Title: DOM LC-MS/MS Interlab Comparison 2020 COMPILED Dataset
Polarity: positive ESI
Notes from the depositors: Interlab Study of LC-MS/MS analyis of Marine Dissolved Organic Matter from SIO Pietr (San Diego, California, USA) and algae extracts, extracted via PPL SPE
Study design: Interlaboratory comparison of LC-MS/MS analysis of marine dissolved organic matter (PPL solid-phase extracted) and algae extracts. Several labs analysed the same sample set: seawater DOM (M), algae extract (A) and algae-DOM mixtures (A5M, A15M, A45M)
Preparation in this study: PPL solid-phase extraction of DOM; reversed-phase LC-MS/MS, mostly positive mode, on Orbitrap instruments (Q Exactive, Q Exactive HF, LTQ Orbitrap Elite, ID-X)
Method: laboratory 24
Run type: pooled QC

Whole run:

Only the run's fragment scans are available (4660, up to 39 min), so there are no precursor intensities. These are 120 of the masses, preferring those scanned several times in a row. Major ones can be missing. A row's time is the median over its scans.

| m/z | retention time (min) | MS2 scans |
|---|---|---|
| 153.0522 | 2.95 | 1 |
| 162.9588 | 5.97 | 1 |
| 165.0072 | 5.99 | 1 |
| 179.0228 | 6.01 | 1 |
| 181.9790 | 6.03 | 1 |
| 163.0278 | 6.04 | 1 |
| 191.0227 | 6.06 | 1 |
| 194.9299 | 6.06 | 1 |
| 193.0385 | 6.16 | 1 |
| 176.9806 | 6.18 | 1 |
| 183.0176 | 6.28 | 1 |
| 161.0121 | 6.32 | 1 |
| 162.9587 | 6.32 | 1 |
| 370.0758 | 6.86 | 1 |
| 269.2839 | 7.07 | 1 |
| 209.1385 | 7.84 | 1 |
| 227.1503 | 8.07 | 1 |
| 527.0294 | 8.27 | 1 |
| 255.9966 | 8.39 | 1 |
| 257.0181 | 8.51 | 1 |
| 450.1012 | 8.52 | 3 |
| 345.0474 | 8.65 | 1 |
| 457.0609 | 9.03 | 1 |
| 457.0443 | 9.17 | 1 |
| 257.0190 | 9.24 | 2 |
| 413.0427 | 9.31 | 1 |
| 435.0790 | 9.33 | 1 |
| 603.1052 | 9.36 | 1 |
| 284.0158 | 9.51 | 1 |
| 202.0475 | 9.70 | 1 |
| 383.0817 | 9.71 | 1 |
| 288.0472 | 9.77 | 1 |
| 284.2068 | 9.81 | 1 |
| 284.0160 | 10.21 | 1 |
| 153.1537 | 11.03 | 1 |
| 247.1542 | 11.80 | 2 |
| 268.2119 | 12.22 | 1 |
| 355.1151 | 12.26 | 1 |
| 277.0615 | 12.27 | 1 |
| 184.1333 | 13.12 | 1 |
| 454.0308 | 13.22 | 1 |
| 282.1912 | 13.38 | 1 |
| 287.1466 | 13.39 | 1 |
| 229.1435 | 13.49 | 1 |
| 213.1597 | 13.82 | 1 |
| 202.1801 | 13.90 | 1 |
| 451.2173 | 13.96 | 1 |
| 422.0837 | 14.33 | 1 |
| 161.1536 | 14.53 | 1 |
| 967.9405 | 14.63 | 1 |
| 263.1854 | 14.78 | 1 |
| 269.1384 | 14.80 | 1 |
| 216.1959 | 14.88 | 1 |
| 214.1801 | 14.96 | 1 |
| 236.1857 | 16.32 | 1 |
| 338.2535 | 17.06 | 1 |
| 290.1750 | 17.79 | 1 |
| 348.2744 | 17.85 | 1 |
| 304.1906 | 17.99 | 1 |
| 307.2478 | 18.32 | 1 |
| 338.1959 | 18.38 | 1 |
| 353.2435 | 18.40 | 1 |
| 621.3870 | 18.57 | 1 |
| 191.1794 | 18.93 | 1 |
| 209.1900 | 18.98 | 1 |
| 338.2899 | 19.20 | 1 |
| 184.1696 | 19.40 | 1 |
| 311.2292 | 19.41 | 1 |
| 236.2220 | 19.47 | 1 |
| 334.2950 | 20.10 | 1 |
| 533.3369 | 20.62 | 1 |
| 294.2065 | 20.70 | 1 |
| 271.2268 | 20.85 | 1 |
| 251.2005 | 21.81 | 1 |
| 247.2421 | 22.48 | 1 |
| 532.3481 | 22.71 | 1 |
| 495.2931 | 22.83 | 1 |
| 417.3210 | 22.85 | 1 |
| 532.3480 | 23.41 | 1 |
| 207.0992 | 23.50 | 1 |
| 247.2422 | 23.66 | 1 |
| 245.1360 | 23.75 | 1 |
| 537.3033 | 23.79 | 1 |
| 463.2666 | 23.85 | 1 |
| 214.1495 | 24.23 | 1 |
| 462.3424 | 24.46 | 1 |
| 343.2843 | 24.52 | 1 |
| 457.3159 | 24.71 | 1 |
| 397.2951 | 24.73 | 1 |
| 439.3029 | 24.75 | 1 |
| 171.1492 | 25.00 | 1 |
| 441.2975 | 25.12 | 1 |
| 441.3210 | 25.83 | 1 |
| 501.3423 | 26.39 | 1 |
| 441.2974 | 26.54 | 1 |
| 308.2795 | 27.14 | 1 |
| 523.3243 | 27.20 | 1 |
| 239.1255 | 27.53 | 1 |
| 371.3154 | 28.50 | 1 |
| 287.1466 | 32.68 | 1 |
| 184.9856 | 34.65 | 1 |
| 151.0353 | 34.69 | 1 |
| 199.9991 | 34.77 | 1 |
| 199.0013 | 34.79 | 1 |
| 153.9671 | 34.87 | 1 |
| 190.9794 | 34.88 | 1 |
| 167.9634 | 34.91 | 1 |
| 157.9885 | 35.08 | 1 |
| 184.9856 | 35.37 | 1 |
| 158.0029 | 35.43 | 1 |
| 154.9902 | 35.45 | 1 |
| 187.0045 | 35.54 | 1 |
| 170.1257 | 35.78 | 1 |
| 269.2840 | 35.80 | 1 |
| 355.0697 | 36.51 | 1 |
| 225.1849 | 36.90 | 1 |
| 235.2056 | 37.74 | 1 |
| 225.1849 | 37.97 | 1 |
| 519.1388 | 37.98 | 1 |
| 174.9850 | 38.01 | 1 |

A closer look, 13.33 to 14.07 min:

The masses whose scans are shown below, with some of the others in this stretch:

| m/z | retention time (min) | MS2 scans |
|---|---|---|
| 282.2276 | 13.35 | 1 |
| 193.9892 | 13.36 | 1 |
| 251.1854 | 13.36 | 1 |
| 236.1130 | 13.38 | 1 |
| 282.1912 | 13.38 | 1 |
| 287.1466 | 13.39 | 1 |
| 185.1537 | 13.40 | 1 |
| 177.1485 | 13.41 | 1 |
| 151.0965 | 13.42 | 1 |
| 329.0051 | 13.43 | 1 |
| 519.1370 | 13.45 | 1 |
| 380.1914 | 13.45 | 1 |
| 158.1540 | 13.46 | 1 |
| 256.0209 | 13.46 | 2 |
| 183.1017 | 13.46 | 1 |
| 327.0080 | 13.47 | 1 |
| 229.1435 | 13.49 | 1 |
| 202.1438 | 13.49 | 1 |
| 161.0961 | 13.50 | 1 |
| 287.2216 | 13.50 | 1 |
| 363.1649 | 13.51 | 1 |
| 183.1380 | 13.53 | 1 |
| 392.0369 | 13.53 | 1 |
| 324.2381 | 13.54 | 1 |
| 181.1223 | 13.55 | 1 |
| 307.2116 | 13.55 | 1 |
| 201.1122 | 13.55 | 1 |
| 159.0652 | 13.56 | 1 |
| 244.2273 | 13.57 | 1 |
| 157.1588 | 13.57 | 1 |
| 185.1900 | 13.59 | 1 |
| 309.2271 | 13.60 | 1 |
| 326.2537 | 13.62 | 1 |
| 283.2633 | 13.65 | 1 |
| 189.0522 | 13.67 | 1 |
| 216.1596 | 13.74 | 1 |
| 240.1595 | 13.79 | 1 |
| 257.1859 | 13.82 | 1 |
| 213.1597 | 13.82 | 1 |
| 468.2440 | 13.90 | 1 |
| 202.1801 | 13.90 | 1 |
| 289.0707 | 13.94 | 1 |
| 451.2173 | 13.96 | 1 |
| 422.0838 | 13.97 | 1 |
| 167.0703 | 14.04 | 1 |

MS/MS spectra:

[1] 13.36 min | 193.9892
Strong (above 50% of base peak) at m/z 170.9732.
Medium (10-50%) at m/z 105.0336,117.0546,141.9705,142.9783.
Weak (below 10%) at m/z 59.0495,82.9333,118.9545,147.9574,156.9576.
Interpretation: Likely inorganic or metal-containing ion. Confidence 0.80.

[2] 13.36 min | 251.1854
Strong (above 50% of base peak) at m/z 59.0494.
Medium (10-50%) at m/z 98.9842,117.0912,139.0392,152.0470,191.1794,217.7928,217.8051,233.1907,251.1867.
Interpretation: [M+H]+ of C12H26O5; a weak lead is Tetrapropylene glycol, CC(O)COC(C)COC(C)COC(C)CO or something close to it.

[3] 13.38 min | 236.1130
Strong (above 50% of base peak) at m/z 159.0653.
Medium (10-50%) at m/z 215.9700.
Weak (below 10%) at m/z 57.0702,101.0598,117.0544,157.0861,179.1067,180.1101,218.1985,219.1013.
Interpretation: [M+NH4]+ of C9H14O6; a weak lead is triacetin, CC(=O)OCC(COC(C)=O)OC(C)=O or something close to it. Confidence 0.63.
Structure candidates for C9H14O6 [M+NH4]+, most likely first: triacetin, CC(=O)OCC(COC(C)=O)OC(C)=O: 38%; 1,1-diacetyloxypropan-2-yl acetate, CC(=O)OC(C)C(OC(C)=O)OC(C)=O: 8%; other: 54%

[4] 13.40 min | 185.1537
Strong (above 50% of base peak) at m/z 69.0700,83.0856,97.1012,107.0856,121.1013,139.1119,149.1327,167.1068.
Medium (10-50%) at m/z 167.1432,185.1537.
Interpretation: The ion is C11H21O2+. Confidence 1.00.

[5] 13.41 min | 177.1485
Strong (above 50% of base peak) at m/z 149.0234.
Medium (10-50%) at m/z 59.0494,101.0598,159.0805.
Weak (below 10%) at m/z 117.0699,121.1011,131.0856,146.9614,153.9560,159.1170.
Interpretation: The ion is C9H21O3+. A better scan would help confirm this. Much of the strong signal is not assigned to this ion.

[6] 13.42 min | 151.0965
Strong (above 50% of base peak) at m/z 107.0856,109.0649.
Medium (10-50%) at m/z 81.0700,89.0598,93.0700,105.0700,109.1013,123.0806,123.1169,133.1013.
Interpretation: C6H15O4+; most likely C6H14O4 as [M+H]+. No structure assigned. Much of the strong signal is not assigned to this ion.

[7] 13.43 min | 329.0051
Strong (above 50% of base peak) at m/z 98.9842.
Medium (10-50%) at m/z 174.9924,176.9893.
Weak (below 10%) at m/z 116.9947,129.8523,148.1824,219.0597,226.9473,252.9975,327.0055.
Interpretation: Best ion formula, uncertain: C9H19Cl3O4P+. The selected precursor is its M+2 isotope peak. Confidence 0.62.

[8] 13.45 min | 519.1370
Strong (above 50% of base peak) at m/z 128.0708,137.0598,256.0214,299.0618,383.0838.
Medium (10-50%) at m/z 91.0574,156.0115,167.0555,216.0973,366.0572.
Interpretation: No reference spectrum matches. Formula: undetermined. Small ions: 137.0598 C8H9O2+, 128.0708 C6H10NO2+.

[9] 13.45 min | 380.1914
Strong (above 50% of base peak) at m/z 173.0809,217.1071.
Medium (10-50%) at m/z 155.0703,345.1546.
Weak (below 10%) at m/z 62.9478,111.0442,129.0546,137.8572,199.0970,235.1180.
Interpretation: Likely O=C(O)CCCCC(=O)OCCOCCOC(=O)CCCCC(=O)O (C16H26O9, [M+NH4]+). Confidence 0.78. Likely class: Carboxylic acids and derivatives.
Structure candidates for C16H26O9 [M+NH4]+, most likely first: O=C(O)CCCCC(=O)OCCOCCOC(=O)CCCCC(=O)O: 78%; other: 22%

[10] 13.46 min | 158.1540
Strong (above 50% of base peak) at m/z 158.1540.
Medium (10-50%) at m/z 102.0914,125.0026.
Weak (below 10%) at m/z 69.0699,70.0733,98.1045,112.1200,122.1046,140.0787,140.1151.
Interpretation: C9H20NO+; most likely C9H19NO as [M+H]+. No structure assigned.

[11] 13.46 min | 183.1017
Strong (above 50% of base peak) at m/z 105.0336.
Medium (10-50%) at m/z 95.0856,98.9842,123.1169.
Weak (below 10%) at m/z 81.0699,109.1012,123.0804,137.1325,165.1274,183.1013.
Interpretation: C10H15O3+; most likely C10H14O3 as [M+H]+. No structure assigned. Confidence 0.82.

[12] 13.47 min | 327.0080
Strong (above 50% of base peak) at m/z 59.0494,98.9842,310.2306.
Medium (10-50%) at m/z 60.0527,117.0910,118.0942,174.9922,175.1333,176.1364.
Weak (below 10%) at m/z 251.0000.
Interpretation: Best ion formula, uncertain: C9H19Cl3O4P+. Confidence 0.66. Likely class: Organic phosphoric acids and derivatives.

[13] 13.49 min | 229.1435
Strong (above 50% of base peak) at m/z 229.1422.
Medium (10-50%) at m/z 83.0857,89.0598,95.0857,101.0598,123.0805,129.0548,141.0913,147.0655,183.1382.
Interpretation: C12H21O4+; most likely C12H20O4 as [M+H]+. No structure assigned. Confidence 0.84.

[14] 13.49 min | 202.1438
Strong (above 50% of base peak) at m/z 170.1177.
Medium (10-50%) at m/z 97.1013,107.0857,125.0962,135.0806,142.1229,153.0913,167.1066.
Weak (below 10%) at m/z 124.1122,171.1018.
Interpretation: C10H20NO3+; most likely C10H19NO3 as [M+H]+. No structure assigned. Confidence 0.96.
Structure candidates for C10H19NO3 [M+H]+, most likely first: methyl 9-amino-9-oxononanoate, COC(=O)CCCCCCCC(N)=O: 42%; 10-amino-10-oxodecanoic acid, NC(=O)CCCCCCCCC(=O)O: 3%; 8-amino-3,6-dimethyl-8-oxooctanoic acid, CC(CCC(C)CC(=O)O)CC(N)=O: 3%; other: 52%

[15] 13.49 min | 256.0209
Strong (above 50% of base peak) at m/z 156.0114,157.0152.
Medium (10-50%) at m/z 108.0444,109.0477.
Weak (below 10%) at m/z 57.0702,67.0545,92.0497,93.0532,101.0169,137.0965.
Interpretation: Sulfathiazole, Nc1ccc(S(=O)(=O)Nc2nccs2)cc1; C9H9N3O2S2, [M+H]+. No standard was run.

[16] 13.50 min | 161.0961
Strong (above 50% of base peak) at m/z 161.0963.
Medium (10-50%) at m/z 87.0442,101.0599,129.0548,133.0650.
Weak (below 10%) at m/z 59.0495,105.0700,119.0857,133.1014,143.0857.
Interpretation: The ion is C11H13O+.

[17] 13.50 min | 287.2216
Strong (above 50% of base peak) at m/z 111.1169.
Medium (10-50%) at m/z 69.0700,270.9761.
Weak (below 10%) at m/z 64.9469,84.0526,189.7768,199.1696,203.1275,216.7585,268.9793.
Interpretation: Likely 2,2,4-Trimethyl-1,3-pentadienol diisobutyrate, CC(C)C(=O)OCC(C)(C)C(OC(=O)C(C)C)C(C)C or a close isomer (C16H30O4, [M+H]+). Confidence 0.72. Likely class: Carboxylic acids and derivatives.
Structure candidates for C16H30O4 [M+H]+, most likely first: 2,2,4-Trimethyl-1,3-pentadienol diisobutyrate, CC(C)C(=O)OCC(C)(C)C(OC(=O)C(C)C)C(C)C: 45%; other: 55%

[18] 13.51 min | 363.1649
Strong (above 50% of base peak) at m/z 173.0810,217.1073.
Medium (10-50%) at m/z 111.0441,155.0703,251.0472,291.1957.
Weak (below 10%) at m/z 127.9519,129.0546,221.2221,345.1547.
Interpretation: Comes out with scan 9, and the two masses fit one molecule, C16H26O9, as [M+NH4]+ there and [M+H]+ here. Tentatively O=C(O)CCCCC(=O)OCCOCCOC(=O)CCCCC(=O)O (C16H26O9, [M+H]+). Confidence 0.54. Likely class: Carboxylic acids and derivatives.
Structure candidates for C16H26O9 [M+H]+, most likely first: O=C(O)CCCCC(=O)OCCOCCOC(=O)CCCCC(=O)O: 54%; other: 46%

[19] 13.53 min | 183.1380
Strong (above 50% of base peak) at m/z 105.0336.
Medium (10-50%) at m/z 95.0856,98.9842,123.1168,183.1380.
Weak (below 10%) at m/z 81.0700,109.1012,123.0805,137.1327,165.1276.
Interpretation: C11H19O2+; most likely C11H18O2 as [M+H]+. No structure assigned. Much of the strong signal is not assigned to this ion.

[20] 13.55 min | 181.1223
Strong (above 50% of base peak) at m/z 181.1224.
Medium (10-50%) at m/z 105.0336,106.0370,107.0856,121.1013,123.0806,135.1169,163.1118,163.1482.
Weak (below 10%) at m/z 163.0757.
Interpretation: C11H17O2+; most likely C11H16O2 as [M+H]+. No structure assigned. Confidence 0.75.

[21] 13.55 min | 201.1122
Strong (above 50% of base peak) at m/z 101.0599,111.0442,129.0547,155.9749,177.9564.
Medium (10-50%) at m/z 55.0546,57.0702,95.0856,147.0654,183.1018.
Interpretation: Possibly a dimer of the ion at 101.0599. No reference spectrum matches. Formula: undetermined. Neutral losses: H2O to 183.1018, C6H10O4 to 55.0546. Small ions: 147.0654 C6H11O4+, 129.0547 C6H9O3+, 111.0442 C6H7O2+, 101.0599 C5H9O2+, 57.0702 C4H9+.

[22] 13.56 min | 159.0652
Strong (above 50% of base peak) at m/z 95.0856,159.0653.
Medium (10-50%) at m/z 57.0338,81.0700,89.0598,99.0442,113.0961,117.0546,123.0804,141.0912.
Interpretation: C7H11O4+; most likely C7H10O4 as [M+H]+. No structure assigned. Confidence 0.84.

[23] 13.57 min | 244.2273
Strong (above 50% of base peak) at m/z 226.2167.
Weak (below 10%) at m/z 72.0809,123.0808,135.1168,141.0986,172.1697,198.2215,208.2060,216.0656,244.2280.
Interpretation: C14H30NO2+; most likely C14H29NO2 as [M+H]+. No structure assigned. Confidence 0.90.

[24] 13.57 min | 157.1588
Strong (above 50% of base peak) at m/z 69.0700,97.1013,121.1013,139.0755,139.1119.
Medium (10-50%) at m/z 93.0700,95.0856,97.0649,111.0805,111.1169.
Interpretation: C10H21O+; most likely C10H20O as [M+H]+. No structure assigned.

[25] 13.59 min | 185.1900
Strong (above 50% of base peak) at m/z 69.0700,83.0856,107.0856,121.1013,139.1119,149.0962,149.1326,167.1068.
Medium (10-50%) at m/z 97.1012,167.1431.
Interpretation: C12H25O+; most likely C12H24O as [M+H]+. No structure assigned. Much of the strong signal is not assigned to this ion.

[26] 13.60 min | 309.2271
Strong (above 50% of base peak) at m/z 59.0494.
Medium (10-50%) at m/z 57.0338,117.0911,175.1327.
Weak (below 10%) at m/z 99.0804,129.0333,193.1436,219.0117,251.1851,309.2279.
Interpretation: The ion is C15H33O6+. Confidence 1.00. Likely class: Organooxygen compounds.

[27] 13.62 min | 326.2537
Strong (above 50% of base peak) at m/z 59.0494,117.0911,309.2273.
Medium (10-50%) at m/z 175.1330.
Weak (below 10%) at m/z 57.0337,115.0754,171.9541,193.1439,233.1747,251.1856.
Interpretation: Tentatively PPG (5), CC(O)COC(C)COC(C)COC(C)COC(C)CO (C15H32O6, [M+NH4]+). Confidence 0.69. Likely class: Organooxygen compounds.
Structure candidates for C15H32O6 [M+NH4]+, most likely first: PPG (5), CC(O)COC(C)COC(C)COC(C)COC(C)CO: 69%; OCCCOCCCOCCCOCCCOCCCO: 9%; CC(O)COCC(C)OC(C)COCC(C)OC(C)CO: 3%; other: 19%

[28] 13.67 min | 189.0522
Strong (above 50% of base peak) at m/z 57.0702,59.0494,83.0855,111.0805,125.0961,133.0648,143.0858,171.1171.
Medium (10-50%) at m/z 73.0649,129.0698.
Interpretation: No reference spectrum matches. Formula: undetermined. Small ions: 59.0494 C3H7O+.

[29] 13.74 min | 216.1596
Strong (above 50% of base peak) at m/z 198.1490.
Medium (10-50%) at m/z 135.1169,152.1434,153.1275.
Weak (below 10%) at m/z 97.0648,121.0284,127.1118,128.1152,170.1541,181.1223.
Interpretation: C11H22NO3+; most likely C11H21NO3 as [M+H]+. No structure assigned. Confidence 0.97.
Structure candidates for C11H21NO3 [M+H]+, most likely first: 11-amino-11-oxoundecanoic acid, NC(=O)CCCCCCCCCC(=O)O (in silico): 19%; 11-amino-2-oxoundecanoic acid, NCCCCCCCCCC(=O)C(=O)O: 3%; other: 78%

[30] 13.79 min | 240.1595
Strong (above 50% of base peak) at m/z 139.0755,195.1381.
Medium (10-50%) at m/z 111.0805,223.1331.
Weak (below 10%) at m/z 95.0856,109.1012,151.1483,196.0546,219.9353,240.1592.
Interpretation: The ion is C13H22NO3+. Confidence 0.99.

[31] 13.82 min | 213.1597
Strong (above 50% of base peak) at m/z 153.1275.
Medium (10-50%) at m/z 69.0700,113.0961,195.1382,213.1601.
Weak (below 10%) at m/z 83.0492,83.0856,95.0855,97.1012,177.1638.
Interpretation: C11H21N2O2+; most likely C11H20N2O2 as [M+H]+. No structure assigned. Confidence 0.85.

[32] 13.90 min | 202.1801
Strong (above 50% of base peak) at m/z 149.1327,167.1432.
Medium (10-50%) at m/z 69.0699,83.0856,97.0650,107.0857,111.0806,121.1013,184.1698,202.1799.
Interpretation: The ion is C11H24NO2+. Confidence 1.00.

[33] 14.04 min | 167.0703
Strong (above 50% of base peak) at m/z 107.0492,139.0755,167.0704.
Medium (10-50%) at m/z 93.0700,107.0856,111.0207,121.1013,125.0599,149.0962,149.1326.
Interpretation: The ion is C9H11O3+. Confidence 1.00.

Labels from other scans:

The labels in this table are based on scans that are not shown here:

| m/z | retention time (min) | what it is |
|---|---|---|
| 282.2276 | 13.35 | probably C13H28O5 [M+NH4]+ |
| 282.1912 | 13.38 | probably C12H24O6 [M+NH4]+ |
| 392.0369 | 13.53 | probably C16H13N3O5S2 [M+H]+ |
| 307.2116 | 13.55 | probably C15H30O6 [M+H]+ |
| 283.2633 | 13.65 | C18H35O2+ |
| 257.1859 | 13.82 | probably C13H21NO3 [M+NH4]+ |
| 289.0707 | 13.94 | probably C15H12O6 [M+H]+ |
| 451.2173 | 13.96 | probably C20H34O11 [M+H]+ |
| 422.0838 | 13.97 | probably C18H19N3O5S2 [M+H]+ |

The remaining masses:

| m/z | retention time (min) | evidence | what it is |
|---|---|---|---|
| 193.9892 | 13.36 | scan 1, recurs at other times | probably an inorganic or metal-containing ion (perhaps background, or a peak's tail) |
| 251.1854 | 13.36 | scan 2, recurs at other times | tentatively Tetrapropylene glycol or an isomer, C12H26O5 [M+H]+, usually a lab contaminant (perhaps background, or a peak's tail) |
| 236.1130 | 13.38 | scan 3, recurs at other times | tentatively triacetin or an isomer, C9H14O6 [M+NH4]+ (perhaps background, or a peak's tail) |
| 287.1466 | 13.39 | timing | probably [M+Na]+ of the molecule that gives 282.1912 (C12H24O6) |
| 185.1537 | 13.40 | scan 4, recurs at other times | C11H21O2+ (perhaps background, or a peak's tail) |
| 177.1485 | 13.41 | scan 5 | probably C9H21O3+ (the spectrum may be mixed) |
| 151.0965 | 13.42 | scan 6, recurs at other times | probably C6H14O4 [M+H]+ (the spectrum may be mixed) (perhaps background, or a peak's tail) |
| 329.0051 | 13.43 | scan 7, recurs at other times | perhaps an isotope peak of C9H19Cl3O4P+ (perhaps background, or a peak's tail) |
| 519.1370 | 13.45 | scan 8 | unknown |
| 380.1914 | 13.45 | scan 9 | likely O=C(O)CCCCC(=O)OCCOCCOC(=O)CCCCC(=O)O, C16H26O9 [M+NH4]+, usually a lab contaminant |
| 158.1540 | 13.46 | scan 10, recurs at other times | probably C9H19NO [M+H]+ (perhaps background, or a peak's tail) |
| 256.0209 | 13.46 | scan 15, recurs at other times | likely Sulfathiazole, C9H9N3O2S2 [M+H]+, often an added standard (perhaps background, or a peak's tail) |
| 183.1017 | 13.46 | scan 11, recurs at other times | probably C10H14O3 [M+H]+ (perhaps background, or a peak's tail) |
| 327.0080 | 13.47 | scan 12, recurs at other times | tentatively C9H19Cl3O4P+ (perhaps background, or a peak's tail) |
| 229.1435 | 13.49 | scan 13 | probably C12H20O4 [M+H]+ |
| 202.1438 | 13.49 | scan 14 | probably C10H19NO3 [M+H]+ |
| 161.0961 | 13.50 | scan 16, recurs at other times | probably C11H13O+ (perhaps background, or a peak's tail) |
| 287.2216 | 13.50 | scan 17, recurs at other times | likely 2,2,4-Trimethyl-1,3-pentadienol diisobutyrate or an isomer, C16H30O4 [M+H]+, usually a lab contaminant (perhaps background, or a peak's tail) |
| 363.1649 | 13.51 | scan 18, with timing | probably [M+H]+ of the molecule that gives 380.1914 (likely O=C(O)CCCCC(=O)OCCOCCOC(=O)CCCCC(=O)O), usually a lab contaminant |
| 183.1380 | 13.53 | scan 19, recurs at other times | probably C11H18O2 [M+H]+ (the spectrum may be mixed) (perhaps background, or a peak's tail) |
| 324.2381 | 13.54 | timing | probably [M+NH4]+ of the molecule that gives 307.2116 (C15H30O6) |
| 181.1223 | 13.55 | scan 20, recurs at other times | probably C11H16O2 [M+H]+ (perhaps background, or a peak's tail) |
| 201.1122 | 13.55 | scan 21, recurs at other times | unknown (perhaps background, or a peak's tail) |
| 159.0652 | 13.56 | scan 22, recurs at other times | probably C7H10O4 [M+H]+ (perhaps background, or a peak's tail) |
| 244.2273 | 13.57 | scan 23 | probably C14H29NO2 [M+H]+ |
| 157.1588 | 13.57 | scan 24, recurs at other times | probably C10H20O [M+H]+ (perhaps background, or a peak's tail) |
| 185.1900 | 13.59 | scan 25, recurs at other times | probably C12H24O [M+H]+ (the spectrum may be mixed) (perhaps background, or a peak's tail) |
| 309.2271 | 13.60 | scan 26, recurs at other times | C15H33O6+ (perhaps background, or a peak's tail) |
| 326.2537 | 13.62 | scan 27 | tentatively PPG (5), C15H32O6 [M+NH4]+, usually a lab contaminant |
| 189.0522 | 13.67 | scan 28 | unknown |
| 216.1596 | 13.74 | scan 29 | probably C11H21NO3 [M+H]+ |
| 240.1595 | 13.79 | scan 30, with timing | probably [M+H]+ of the molecule that gives 257.1859 (C13H21NO3) |
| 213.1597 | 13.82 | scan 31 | probably C11H20N2O2 [M+H]+ |
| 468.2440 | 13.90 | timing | probably [M+NH4]+ of the molecule that gives 451.2173 (C20H34O11) |
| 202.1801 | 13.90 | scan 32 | C11H24NO2+ |
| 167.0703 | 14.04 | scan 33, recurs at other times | C9H11O3+ (perhaps background, or a peak's tail) |

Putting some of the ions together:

- At 13.38 min, 2 masses probably come from one molecule, C12H24O6: 282.1912 [M+NH4]+ and 287.1466 [M+Na]+.
- At 13.45 min, 2 masses probably come from one molecule, likely O=C(O)CCCCC(=O)OCCOCCOC(=O)CCCCC(=O)O (C16H26O9), usually a lab contaminant: 380.1914 [M+NH4]+ and 363.1649 [M+H]+.
- At 13.55 min, 2 masses probably come from one molecule, C15H30O6: 307.2116 [M+H]+ and 324.2381 [M+NH4]+.
- At 13.82 min, 2 masses probably come from one molecule, C13H21NO3: 257.1859 [M+NH4]+ and 240.1595 [M+H]+.
- At 13.96 min, 2 masses probably come from one molecule, C20H34O11: 451.2173 [M+H]+ and 468.2440 [M+NH4]+.